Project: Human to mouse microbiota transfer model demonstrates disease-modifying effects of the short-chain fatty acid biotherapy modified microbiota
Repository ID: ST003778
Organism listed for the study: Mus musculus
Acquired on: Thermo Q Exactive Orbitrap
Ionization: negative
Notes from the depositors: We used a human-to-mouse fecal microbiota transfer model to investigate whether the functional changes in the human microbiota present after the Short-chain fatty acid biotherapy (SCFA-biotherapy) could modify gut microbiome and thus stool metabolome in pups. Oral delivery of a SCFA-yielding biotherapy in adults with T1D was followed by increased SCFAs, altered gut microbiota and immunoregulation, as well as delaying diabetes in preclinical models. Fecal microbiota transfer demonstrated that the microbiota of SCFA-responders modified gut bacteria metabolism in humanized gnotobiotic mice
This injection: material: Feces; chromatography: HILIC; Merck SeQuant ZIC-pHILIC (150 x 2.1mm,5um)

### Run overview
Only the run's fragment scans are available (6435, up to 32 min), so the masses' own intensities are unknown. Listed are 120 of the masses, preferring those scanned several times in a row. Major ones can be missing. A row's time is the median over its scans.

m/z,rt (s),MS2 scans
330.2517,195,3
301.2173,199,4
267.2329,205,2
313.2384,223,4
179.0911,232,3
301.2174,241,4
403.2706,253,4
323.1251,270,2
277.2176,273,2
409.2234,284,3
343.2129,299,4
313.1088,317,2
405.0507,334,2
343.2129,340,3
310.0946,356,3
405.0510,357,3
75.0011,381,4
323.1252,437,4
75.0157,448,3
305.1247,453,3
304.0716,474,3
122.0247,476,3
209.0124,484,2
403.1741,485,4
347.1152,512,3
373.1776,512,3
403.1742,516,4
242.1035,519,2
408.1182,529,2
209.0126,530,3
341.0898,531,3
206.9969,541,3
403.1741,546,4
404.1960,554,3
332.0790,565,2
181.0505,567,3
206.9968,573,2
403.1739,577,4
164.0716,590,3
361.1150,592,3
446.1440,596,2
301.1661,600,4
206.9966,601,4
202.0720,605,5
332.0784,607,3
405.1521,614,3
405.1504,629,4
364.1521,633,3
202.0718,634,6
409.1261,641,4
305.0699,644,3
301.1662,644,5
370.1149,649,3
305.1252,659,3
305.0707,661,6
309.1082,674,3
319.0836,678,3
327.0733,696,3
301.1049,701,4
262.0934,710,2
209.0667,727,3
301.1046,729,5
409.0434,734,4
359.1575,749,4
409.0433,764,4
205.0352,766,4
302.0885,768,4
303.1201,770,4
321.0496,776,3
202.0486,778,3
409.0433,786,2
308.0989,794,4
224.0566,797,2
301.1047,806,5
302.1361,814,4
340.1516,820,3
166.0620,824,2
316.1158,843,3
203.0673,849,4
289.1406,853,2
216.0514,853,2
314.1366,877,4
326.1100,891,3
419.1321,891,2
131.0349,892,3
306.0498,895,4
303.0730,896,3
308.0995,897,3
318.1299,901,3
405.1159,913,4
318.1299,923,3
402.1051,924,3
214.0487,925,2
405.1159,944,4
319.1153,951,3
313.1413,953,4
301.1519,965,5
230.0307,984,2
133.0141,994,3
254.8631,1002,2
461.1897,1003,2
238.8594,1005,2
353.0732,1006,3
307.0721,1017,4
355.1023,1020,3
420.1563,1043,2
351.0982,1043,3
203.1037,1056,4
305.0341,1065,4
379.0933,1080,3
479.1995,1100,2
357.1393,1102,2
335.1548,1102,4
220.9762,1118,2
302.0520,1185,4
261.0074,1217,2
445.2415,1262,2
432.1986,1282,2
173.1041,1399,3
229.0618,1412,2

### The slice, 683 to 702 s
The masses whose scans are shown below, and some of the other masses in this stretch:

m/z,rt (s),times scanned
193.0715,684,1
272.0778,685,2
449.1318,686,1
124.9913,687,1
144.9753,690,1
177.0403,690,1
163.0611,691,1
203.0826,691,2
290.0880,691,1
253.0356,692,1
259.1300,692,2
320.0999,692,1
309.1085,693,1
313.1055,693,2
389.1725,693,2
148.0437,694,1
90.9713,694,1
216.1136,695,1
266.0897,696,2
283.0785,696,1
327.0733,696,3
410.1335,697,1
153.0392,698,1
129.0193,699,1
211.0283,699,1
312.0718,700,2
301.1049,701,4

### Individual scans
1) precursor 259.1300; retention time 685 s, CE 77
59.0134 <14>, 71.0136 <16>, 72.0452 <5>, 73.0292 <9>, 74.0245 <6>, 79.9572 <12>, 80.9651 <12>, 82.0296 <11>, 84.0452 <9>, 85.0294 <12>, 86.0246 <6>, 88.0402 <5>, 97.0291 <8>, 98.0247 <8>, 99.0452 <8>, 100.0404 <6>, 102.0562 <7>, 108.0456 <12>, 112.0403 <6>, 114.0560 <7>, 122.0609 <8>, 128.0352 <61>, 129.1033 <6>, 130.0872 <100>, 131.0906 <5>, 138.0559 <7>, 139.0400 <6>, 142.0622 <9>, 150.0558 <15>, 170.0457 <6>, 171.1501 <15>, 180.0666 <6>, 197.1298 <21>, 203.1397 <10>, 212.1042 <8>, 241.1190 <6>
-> Composition C11H19N2O5-; not identified further. Estimated probability 1.00. Class: Carboxylic acids and derivatives.
Fragment ions:
m/z 241.1190 C11H17N2O4- (loss of H2O)
m/z 203.1397 C9H19N2O3- (loss of C2O2)
m/z 197.1298 C10H17N2O2- (loss of CH2O3)
m/z 180.0666 C9H10NO3-
m/z 171.1501 C9H19N2O- (loss of C2O4)
m/z 170.0457 C7H8NO4- (loss of C4H11NO)
m/z 150.0558 C8H8NO2-
m/z 139.0400 C7H7O3-
m/z 138.0559 C7H8NO2-
m/z 130.0872 C6H12NO2-
m/z 129.1033 C6H13N2O-
m/z 128.0352 C5H6NO3-
m/z 122.0609 C7H8NO-
m/z 114.0560 C5H8NO2-
m/z 112.0403 C5H6NO2-
m/z 108.0456 C6H6NO-
m/z 102.0562 C4H8NO2-
m/z 100.0404 C4H6NO2-
m/z 99.0452 C5H7O2-
m/z 98.0247 C4H4NO2-
m/z 97.0291 C5H5O2-
m/z 88.0402 C3H6NO2-
m/z 86.0246 C3H4NO2-
m/z 85.0294 C4H5O2-
m/z 84.0452 C4H6NO-
m/z 82.0296 C4H4NO-
m/z 74.0245 C2H4NO2-
m/z 73.0292 C3H5O2-
m/z 72.0452 C3H6NO-
m/z 71.0136 C3H3O2-
m/z 59.0134 C2H3O2-

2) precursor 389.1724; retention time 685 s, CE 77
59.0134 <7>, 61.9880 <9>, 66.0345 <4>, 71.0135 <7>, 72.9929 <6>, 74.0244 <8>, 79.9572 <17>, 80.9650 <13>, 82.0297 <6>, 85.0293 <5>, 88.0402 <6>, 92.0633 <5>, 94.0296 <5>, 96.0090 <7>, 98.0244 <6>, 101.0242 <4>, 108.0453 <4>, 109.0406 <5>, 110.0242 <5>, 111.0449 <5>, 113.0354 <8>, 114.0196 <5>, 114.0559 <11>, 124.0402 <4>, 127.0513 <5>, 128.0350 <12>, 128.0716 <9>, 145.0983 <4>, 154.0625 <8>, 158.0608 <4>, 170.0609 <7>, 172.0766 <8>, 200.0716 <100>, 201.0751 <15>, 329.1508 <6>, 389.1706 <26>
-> Low-mass fragments fit 128.0716 C6H10NO2-, 128.0350 C5H6NO3-, 127.0513 C5H7N2O2-, 114.0559 C5H8NO2-, 114.0196 C4H4NO3-, 113.0354 C4H5N2O2-, 111.0449 C6H7O2-, 109.0406 C5H5N2O-, 98.0244 C4H4NO2-, 96.0090 C4H2NO2-, 88.0402 C3H6NO2-, 82.0297 C4H4NO-, 74.0244 C2H4NO2-, 72.9929 C2HO3-, 71.0135 C3H3O2-, 59.0134 C2H3O2-.

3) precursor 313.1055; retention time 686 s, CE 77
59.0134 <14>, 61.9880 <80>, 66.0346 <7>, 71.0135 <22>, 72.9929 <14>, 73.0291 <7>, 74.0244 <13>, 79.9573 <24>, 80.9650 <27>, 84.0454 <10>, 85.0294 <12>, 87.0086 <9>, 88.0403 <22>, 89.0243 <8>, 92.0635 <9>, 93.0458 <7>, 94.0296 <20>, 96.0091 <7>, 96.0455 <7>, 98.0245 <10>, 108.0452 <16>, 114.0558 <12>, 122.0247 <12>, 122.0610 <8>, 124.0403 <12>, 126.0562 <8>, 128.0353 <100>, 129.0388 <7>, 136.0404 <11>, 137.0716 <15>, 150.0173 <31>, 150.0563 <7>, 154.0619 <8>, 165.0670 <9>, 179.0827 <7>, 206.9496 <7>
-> Low-mass fragments fit 154.0619 C6H8N3O2-, 137.0716 C7H9N2O-, 128.0353 C5H6NO3-, 126.0562 C6H8NO2-, 124.0403 C6H6NO2-, 122.0610 C7H8NO-, 114.0558 C5H8NO2-, 108.0452 C6H6NO-, 98.0245 C4H4NO2-, 96.0455 C5H6NO-, 96.0091 C4H2NO2-, 94.0296 C5H4NO-, 93.0458 C5H5N2-, 89.0243 C3H5O3-, 88.0403 C3H6NO2-, 87.0086 C3H3O3-, 85.0294 C4H5O2-, 84.0454 C4H6NO-, 74.0244 C2H4NO2-, 73.0291 C3H5O2-, 72.9929 C2HO3-, 71.0135 C3H3O2-, 66.0346 C4H4N-, 59.0134 C2H3O2-.

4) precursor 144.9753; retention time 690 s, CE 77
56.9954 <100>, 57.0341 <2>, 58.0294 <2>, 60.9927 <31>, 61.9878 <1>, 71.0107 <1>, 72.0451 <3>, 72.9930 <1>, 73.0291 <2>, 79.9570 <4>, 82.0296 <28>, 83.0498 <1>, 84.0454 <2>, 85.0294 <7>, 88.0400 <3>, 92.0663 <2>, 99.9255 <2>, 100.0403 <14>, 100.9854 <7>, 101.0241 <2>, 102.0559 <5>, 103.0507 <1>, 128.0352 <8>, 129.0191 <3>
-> No annotation.

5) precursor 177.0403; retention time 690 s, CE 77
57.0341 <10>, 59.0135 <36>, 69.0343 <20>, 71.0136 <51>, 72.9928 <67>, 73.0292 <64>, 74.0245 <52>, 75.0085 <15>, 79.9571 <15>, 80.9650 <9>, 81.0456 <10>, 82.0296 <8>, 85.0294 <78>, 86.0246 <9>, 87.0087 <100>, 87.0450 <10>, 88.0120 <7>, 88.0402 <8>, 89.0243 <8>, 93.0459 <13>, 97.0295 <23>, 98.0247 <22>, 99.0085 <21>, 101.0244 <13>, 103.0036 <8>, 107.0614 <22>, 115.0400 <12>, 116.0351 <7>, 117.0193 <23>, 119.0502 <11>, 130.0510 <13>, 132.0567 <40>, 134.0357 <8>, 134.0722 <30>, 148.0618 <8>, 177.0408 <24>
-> Composition C6H9O6-; not identified further. Estimated probability 1.00.
Fragment ions:
m/z 177.0408 C6H9O6- (precursor)
m/z 117.0193 C4H5O4- (loss of C2H4O2)
m/z 115.0400 C5H7O3- (loss of CH2O3)
m/z 103.0036 C3H3O4- (loss of C3H6O2)
m/z 101.0244 C4H5O3- (loss of C2H4O3)
m/z 99.0085 C4H3O3- (loss of C2H6O3)
m/z 97.0295 C5H5O2- (loss of CH4O4)
m/z 89.0243 C3H5O3- (loss of C3H4O3)
m/z 87.0450 C4H7O2- (loss of C2H2O4)
m/z 87.0087 C3H3O3- (loss of C3H6O3)
m/z 85.0294 C4H5O2- (loss of C2H4O4)
m/z 75.0085 C2H3O3-
m/z 73.0292 C3H5O2-
m/z 72.9928 C2HO3-
m/z 71.0136 C3H3O2-
m/z 69.0343 C4H5O-
m/z 59.0135 C2H3O2-
m/z 57.0341 C3H5O-

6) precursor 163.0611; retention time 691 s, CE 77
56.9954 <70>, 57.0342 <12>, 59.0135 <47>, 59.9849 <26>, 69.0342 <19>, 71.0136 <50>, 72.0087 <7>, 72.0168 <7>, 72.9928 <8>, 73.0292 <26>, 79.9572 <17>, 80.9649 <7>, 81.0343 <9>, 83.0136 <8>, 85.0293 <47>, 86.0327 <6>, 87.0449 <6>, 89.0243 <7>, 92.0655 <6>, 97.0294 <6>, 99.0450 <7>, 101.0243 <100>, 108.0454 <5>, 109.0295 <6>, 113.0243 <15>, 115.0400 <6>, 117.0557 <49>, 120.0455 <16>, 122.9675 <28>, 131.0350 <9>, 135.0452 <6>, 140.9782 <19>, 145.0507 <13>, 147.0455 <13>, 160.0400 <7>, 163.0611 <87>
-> Composition C6H11O5-; not identified further. Estimated probability 1.00.
Fragment ions:
m/z 163.0611 C6H11O5- (precursor)
m/z 145.0507 C6H9O4- (loss of H2O)
m/z 131.0350 C5H7O4- (loss of CH4O)
m/z 117.0557 C5H9O3- (loss of CH2O2)
m/z 115.0400 C5H7O3- (loss of CH4O2)
m/z 113.0243 C5H5O3-
m/z 109.0295 C6H5O2- (loss of 3 H2O)
m/z 101.0243 C4H5O3- (loss of C2H6O2)
m/z 99.0450 C5H7O2- (loss of CH2O2 + H2O)
m/z 97.0294 C5H5O2-
m/z 89.0243 C3H5O3- (loss of C3H6O2)
m/z 87.0449 C4H7O2- (loss of C2H4O3)
m/z 85.0293 C4H5O2- (loss of C2H6O3)
m/z 83.0136 C4H3O2-
m/z 81.0343 C5H5O-
m/z 73.0292 C3H5O2- (loss of C3H6O3)
m/z 72.9928 C2HO3- (loss of C4H10O2)
m/z 71.0136 C3H3O2- (loss of C3H8O3)
m/z 69.0342 C4H5O- (loss of C2H6O4)
m/z 59.0135 C2H3O2-
m/z 57.0342 C3H5O-

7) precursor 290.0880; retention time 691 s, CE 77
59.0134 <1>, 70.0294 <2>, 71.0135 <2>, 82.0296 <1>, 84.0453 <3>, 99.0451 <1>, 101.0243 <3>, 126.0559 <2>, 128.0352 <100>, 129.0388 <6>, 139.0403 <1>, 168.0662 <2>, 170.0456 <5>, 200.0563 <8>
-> C11H16NO8-; most likely C11H17NO8 as [M-H]-. No structure assigned. Estimated probability 0.97. Class: Carboxylic acids and derivatives.
Fragment ions:
m/z 200.0563 C8H10NO5- (loss of C3H6O3)
m/z 170.0456 C7H8NO4-
m/z 128.0352 C5H6NO3-

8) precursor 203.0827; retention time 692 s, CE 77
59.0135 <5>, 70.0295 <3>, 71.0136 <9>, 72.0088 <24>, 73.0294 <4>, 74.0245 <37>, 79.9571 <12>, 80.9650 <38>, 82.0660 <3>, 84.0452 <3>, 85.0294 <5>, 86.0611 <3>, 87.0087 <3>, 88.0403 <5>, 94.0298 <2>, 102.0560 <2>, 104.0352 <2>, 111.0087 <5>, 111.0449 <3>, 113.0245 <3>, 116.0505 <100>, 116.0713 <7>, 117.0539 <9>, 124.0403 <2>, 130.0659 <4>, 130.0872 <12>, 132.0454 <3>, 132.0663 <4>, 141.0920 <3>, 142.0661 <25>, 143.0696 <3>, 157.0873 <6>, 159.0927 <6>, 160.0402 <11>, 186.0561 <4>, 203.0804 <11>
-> [M-H]- of C11H12N2O2; a weak lead is Tryptophan, NC(Cc1c[nH]c2ccccc12)C(=O)O or something close to it. Estimated probability 0.69.
Chance of each structure for C11H12N2O2 [M-H]-:
29% Tryptophan, NC(Cc1c[nH]c2ccccc12)C(=O)O
71% none of these
Fragment ions:
m/z 203.0804 C11H11N2O2- (precursor)
m/z 160.0402 C9H6NO2- (loss of C2H5N)
m/z 159.0927 C10H11N2- (loss of CO2)
m/z 142.0661 C10H8N- (loss of CH3NO2)
m/z 116.0505 C8H6N- (loss of C3H5NO2)
m/z 88.0403 C3H6NO2-
m/z 85.0294 C4H5O2-
m/z 74.0245 C2H4NO2-
m/z 72.0088 C2H2NO2-
m/z 71.0136 C3H3O2-
m/z 59.0135 C2H3O2-

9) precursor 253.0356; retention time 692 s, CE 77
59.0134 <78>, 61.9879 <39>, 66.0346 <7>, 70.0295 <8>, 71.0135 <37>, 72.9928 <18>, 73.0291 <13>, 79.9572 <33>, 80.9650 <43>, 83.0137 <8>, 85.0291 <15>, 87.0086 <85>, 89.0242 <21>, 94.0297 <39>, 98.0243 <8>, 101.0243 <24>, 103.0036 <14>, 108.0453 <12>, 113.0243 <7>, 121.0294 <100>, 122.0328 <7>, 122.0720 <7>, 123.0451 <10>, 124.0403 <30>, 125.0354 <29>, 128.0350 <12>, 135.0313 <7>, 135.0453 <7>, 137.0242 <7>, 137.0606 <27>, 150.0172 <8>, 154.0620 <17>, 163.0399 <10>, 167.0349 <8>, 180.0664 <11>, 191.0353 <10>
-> Composition C11H9O7-; not identified further. Estimated probability 0.95.
Fragment ions:
m/z 191.0353 C10H7O4- (loss of CH2O3)
m/z 167.0349 C8H7O4- (loss of C3H2O3)
m/z 163.0399 C9H7O3- (loss of C2H2O4)
m/z 137.0606 C8H9O2-
m/z 137.0242 C7H5O3-
m/z 135.0453 C8H7O2-
m/z 123.0451 C7H7O2-
m/z 121.0294 C7H5O2-
m/z 113.0243 C5H5O3-
m/z 103.0036 C3H3O4-
m/z 101.0243 C4H5O3-
m/z 89.0242 C3H5O3-
m/z 87.0086 C3H3O3-
m/z 85.0291 C4H5O2-
m/z 83.0137 C4H3O2-
m/z 73.0291 C3H5O2-
m/z 72.9928 C2HO3-
m/z 71.0135 C3H3O2-
m/z 59.0134 C2H3O2-

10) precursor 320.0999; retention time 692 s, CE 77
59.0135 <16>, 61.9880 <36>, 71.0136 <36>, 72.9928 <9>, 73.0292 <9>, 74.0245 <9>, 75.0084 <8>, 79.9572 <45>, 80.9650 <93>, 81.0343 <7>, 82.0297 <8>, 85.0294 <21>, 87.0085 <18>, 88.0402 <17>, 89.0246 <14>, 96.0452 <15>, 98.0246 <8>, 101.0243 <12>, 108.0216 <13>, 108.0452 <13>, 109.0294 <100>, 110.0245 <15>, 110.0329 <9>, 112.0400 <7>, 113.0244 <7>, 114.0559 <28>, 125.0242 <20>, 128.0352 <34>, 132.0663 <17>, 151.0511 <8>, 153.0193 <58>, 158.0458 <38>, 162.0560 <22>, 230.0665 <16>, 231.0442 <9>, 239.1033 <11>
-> Tentative formulas, best first: C13H22NO4S2- 0.76. Assuming C13H22NO4S2-: fragments: 162.0560 C9H8NO2-, 158.0458 C6H8NO4-, 153.0193 C7H5O4-, 132.0663 C5H10NO3-, 128.0352 C5H6NO3-, 125.0242 C6H5O3-, 114.0559 C5H8NO2-, 113.0244 C5H5O3-, 112.0400 C5H6NO2-, 110.0245 C5H4NO2-, 109.0294 C6H5O2-, 108.0452 C6H6NO-, 101.0243 C4H5O3-, 98.0246 C4H4NO2-, 96.0452 C5H6NO-, 89.0246 C3H5O3-, 88.0402 C3H6NO2-, 87.0085 C3H3O3-, 85.0294 C4H5O2-, 82.0297 C4H4NO-, 81.0343 C5H5O-, 80.9650 HO3S-, 75.0084 C2H3O3-, 74.0245 C2H4NO2-, 73.0292 C3H5O2-, 72.9928 C2HO3-, 71.0136 C3H3O2-, 59.0135 C2H3O2-.

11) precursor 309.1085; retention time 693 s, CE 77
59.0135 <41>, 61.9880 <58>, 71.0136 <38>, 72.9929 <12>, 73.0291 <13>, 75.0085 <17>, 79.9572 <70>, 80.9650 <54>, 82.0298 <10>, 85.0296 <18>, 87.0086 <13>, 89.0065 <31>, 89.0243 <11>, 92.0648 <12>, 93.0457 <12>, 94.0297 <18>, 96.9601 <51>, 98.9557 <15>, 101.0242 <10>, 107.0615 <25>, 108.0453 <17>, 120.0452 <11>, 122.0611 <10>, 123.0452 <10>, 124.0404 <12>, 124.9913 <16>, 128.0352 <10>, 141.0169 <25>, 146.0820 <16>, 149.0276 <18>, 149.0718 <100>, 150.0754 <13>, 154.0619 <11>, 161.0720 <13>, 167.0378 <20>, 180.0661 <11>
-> Ion formula probably C14H17N2O6-. The call may need more than this one scan. Estimated probability 0.74.
Fragment ions:
m/z 180.0661 C9H10NO3-
m/z 161.0720 C9H9N2O-
m/z 149.0718 C8H9N2O-
m/z 146.0820 C6H12NO3-
m/z 128.0352 C5H6NO3-
m/z 124.0404 C6H6NO2-
m/z 123.0452 C7H7O2-
m/z 122.0611 C7H8NO-
m/z 120.0452 C7H6NO-
m/z 108.0453 C6H6NO-
m/z 107.0615 C6H7N2-
m/z 101.0242 C4H5O3-
m/z 94.0297 C5H4NO-
m/z 93.0457 C5H5N2-
m/z 89.0243 C3H5O3-
m/z 87.0086 C3H3O3-
m/z 85.0296 C4H5O2-
m/z 82.0298 C4H4NO-
m/z 75.0085 C2H3O3-
m/z 73.0291 C3H5O2-
m/z 72.9929 C2HO3-
m/z 71.0136 C3H3O2-
m/z 59.0135 C2H3O2-

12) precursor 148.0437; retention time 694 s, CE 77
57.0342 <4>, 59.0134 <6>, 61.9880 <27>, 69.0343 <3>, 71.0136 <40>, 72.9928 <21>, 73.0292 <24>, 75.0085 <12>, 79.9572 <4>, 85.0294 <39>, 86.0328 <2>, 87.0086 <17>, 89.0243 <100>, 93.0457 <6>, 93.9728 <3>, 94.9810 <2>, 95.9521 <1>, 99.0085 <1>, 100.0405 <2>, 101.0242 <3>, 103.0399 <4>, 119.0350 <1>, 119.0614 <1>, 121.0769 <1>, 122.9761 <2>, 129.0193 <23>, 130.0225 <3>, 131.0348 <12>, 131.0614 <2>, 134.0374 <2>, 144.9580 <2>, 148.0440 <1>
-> Low-mass fragments fit 85.0294 C4H5O2-, 73.0292 C3H5O2-, 71.0136 C3H3O2-, 59.0134 C2H3O2-.

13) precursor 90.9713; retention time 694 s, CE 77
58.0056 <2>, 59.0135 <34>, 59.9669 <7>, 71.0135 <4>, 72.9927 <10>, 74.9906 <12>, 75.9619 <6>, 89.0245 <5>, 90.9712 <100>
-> No annotation.

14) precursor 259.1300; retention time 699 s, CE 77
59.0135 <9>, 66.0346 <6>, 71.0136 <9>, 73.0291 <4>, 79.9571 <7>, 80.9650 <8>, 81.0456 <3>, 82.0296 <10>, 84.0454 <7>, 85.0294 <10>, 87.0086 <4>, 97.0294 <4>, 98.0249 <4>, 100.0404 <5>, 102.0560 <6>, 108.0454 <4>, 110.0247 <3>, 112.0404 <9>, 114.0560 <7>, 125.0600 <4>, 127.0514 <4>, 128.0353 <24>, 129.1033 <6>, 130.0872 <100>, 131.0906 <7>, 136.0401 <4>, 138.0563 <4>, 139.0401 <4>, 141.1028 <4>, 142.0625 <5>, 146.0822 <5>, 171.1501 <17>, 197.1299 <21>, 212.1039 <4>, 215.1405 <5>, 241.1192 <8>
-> Composition C11H19N2O5-; not identified further. Estimated probability 1.00. Class: Carboxylic acids and derivatives.
Fragment ions:
m/z 241.1192 C11H17N2O4- (loss of H2O)
m/z 215.1405 C10H19N2O3- (loss of CO2)
m/z 197.1299 C10H17N2O2- (loss of CH2O3)
m/z 171.1501 C9H19N2O- (loss of C2O4)
m/z 146.0822 C6H12NO3-
m/z 141.1028 C7H13N2O-
m/z 130.0872 C6H12NO2-
m/z 129.1033 C6H13N2O-
m/z 128.0353 C5H6NO3-
m/z 125.0600 C7H9O2-
m/z 114.0560 C5H8NO2-
m/z 112.0404 C5H6NO2-
m/z 102.0560 C4H8NO2-
m/z 100.0404 C4H6NO2-
m/z 98.0249 C4H4NO2-
m/z 97.0294 C5H5O2-
m/z 85.0294 C4H5O2-
m/z 84.0454 C4H6NO-
m/z 82.0296 C4H4NO-
m/z 73.0291 C3H5O2-
m/z 71.0136 C3H3O2-
m/z 66.0346 C4H4N-
m/z 59.0135 C2H3O2-

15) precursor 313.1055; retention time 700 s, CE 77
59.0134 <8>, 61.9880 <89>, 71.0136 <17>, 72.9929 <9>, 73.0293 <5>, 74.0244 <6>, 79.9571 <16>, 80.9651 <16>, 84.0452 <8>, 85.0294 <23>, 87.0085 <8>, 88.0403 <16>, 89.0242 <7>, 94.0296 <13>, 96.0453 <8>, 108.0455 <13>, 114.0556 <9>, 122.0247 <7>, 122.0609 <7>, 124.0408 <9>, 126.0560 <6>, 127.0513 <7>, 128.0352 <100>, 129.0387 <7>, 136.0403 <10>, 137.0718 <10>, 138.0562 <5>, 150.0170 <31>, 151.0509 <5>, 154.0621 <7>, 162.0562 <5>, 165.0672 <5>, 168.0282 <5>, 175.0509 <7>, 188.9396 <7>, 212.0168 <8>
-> Low-mass fragments fit 154.0621 C6H8N3O2-, 138.0562 C7H8NO2-, 137.0718 C7H9N2O-, 128.0352 C5H6NO3-, 127.0513 C5H7N2O2-, 126.0560 C6H8NO2-, 124.0408 C6H6NO2-, 122.0609 C7H8NO-, 114.0556 C5H8NO2-, 108.0455 C6H6NO-, 96.0453 C5H6NO-, 94.0296 C5H4NO-, 89.0242 C3H5O3-, 88.0403 C3H6NO2-, 87.0085 C3H3O3-, 85.0294 C4H5O2-, 84.0452 C4H6NO-, 74.0244 C2H4NO2-, 72.9929 C2HO3-, 71.0136 C3H3O2-, 59.0134 C2H3O2-.

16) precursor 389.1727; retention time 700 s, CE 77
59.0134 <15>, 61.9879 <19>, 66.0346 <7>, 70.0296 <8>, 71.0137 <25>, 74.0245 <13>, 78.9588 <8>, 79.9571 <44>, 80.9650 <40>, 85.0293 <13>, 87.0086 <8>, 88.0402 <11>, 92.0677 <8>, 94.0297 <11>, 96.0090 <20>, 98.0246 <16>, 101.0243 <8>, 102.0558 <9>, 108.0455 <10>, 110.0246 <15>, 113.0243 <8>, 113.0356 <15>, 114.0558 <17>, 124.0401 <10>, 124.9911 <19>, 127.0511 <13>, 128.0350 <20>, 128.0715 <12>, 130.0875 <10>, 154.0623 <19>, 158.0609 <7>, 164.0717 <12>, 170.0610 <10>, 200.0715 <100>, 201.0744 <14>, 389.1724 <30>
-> Low-mass fragments fit 154.0623 C6H8N3O2-, 130.0875 C6H12NO2-, 128.0715 C6H10NO2-, 128.0350 C5H6NO3-, 127.0511 C5H7N2O2-, 124.0401 C6H6NO2-, 114.0558 C5H8NO2-, 113.0356 C4H5N2O2-, 113.0243 C5H5O3-, 110.0246 C5H4NO2-, 108.0455 C6H6NO-, 102.0558 C4H8NO2-, 101.0243 C4H5O3-, 98.0246 C4H4NO2-, 96.0090 C4H2NO2-, 94.0297 C5H4NO-, 88.0402 C3H6NO2-, 87.0086 C3H3O3-, 85.0293 C4H5O2-, 74.0245 C2H4NO2-, 71.0137 C3H3O2-, 70.0296 C3H4NO-, 66.0346 C4H4N-, 59.0134 C2H3O2-.

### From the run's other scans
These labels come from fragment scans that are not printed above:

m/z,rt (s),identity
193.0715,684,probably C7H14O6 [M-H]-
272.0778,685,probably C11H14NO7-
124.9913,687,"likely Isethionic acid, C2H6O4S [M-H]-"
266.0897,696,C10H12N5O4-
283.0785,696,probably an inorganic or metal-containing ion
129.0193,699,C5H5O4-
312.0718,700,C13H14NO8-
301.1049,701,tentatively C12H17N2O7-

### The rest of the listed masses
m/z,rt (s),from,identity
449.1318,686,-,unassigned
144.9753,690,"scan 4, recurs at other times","unassigned (perhaps background, or a peak's tail)"
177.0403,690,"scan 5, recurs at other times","C6H9O6- (perhaps background, or a peak's tail)"
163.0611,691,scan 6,C6H11O5-
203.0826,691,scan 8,"tentatively Tryptophan or an isomer, C11H12N2O2 [M-H]-"
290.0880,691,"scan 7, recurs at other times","probably C11H17NO8 [M-H]- (perhaps background, or a peak's tail)"
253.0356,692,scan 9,C11H9O7-
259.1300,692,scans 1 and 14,C11H19N2O5-
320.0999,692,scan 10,unassigned
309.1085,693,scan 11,tentatively C14H17N2O6-
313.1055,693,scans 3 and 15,unassigned
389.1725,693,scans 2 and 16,unassigned
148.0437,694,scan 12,unassigned
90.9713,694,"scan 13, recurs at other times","unassigned (perhaps background, or a peak's tail)"
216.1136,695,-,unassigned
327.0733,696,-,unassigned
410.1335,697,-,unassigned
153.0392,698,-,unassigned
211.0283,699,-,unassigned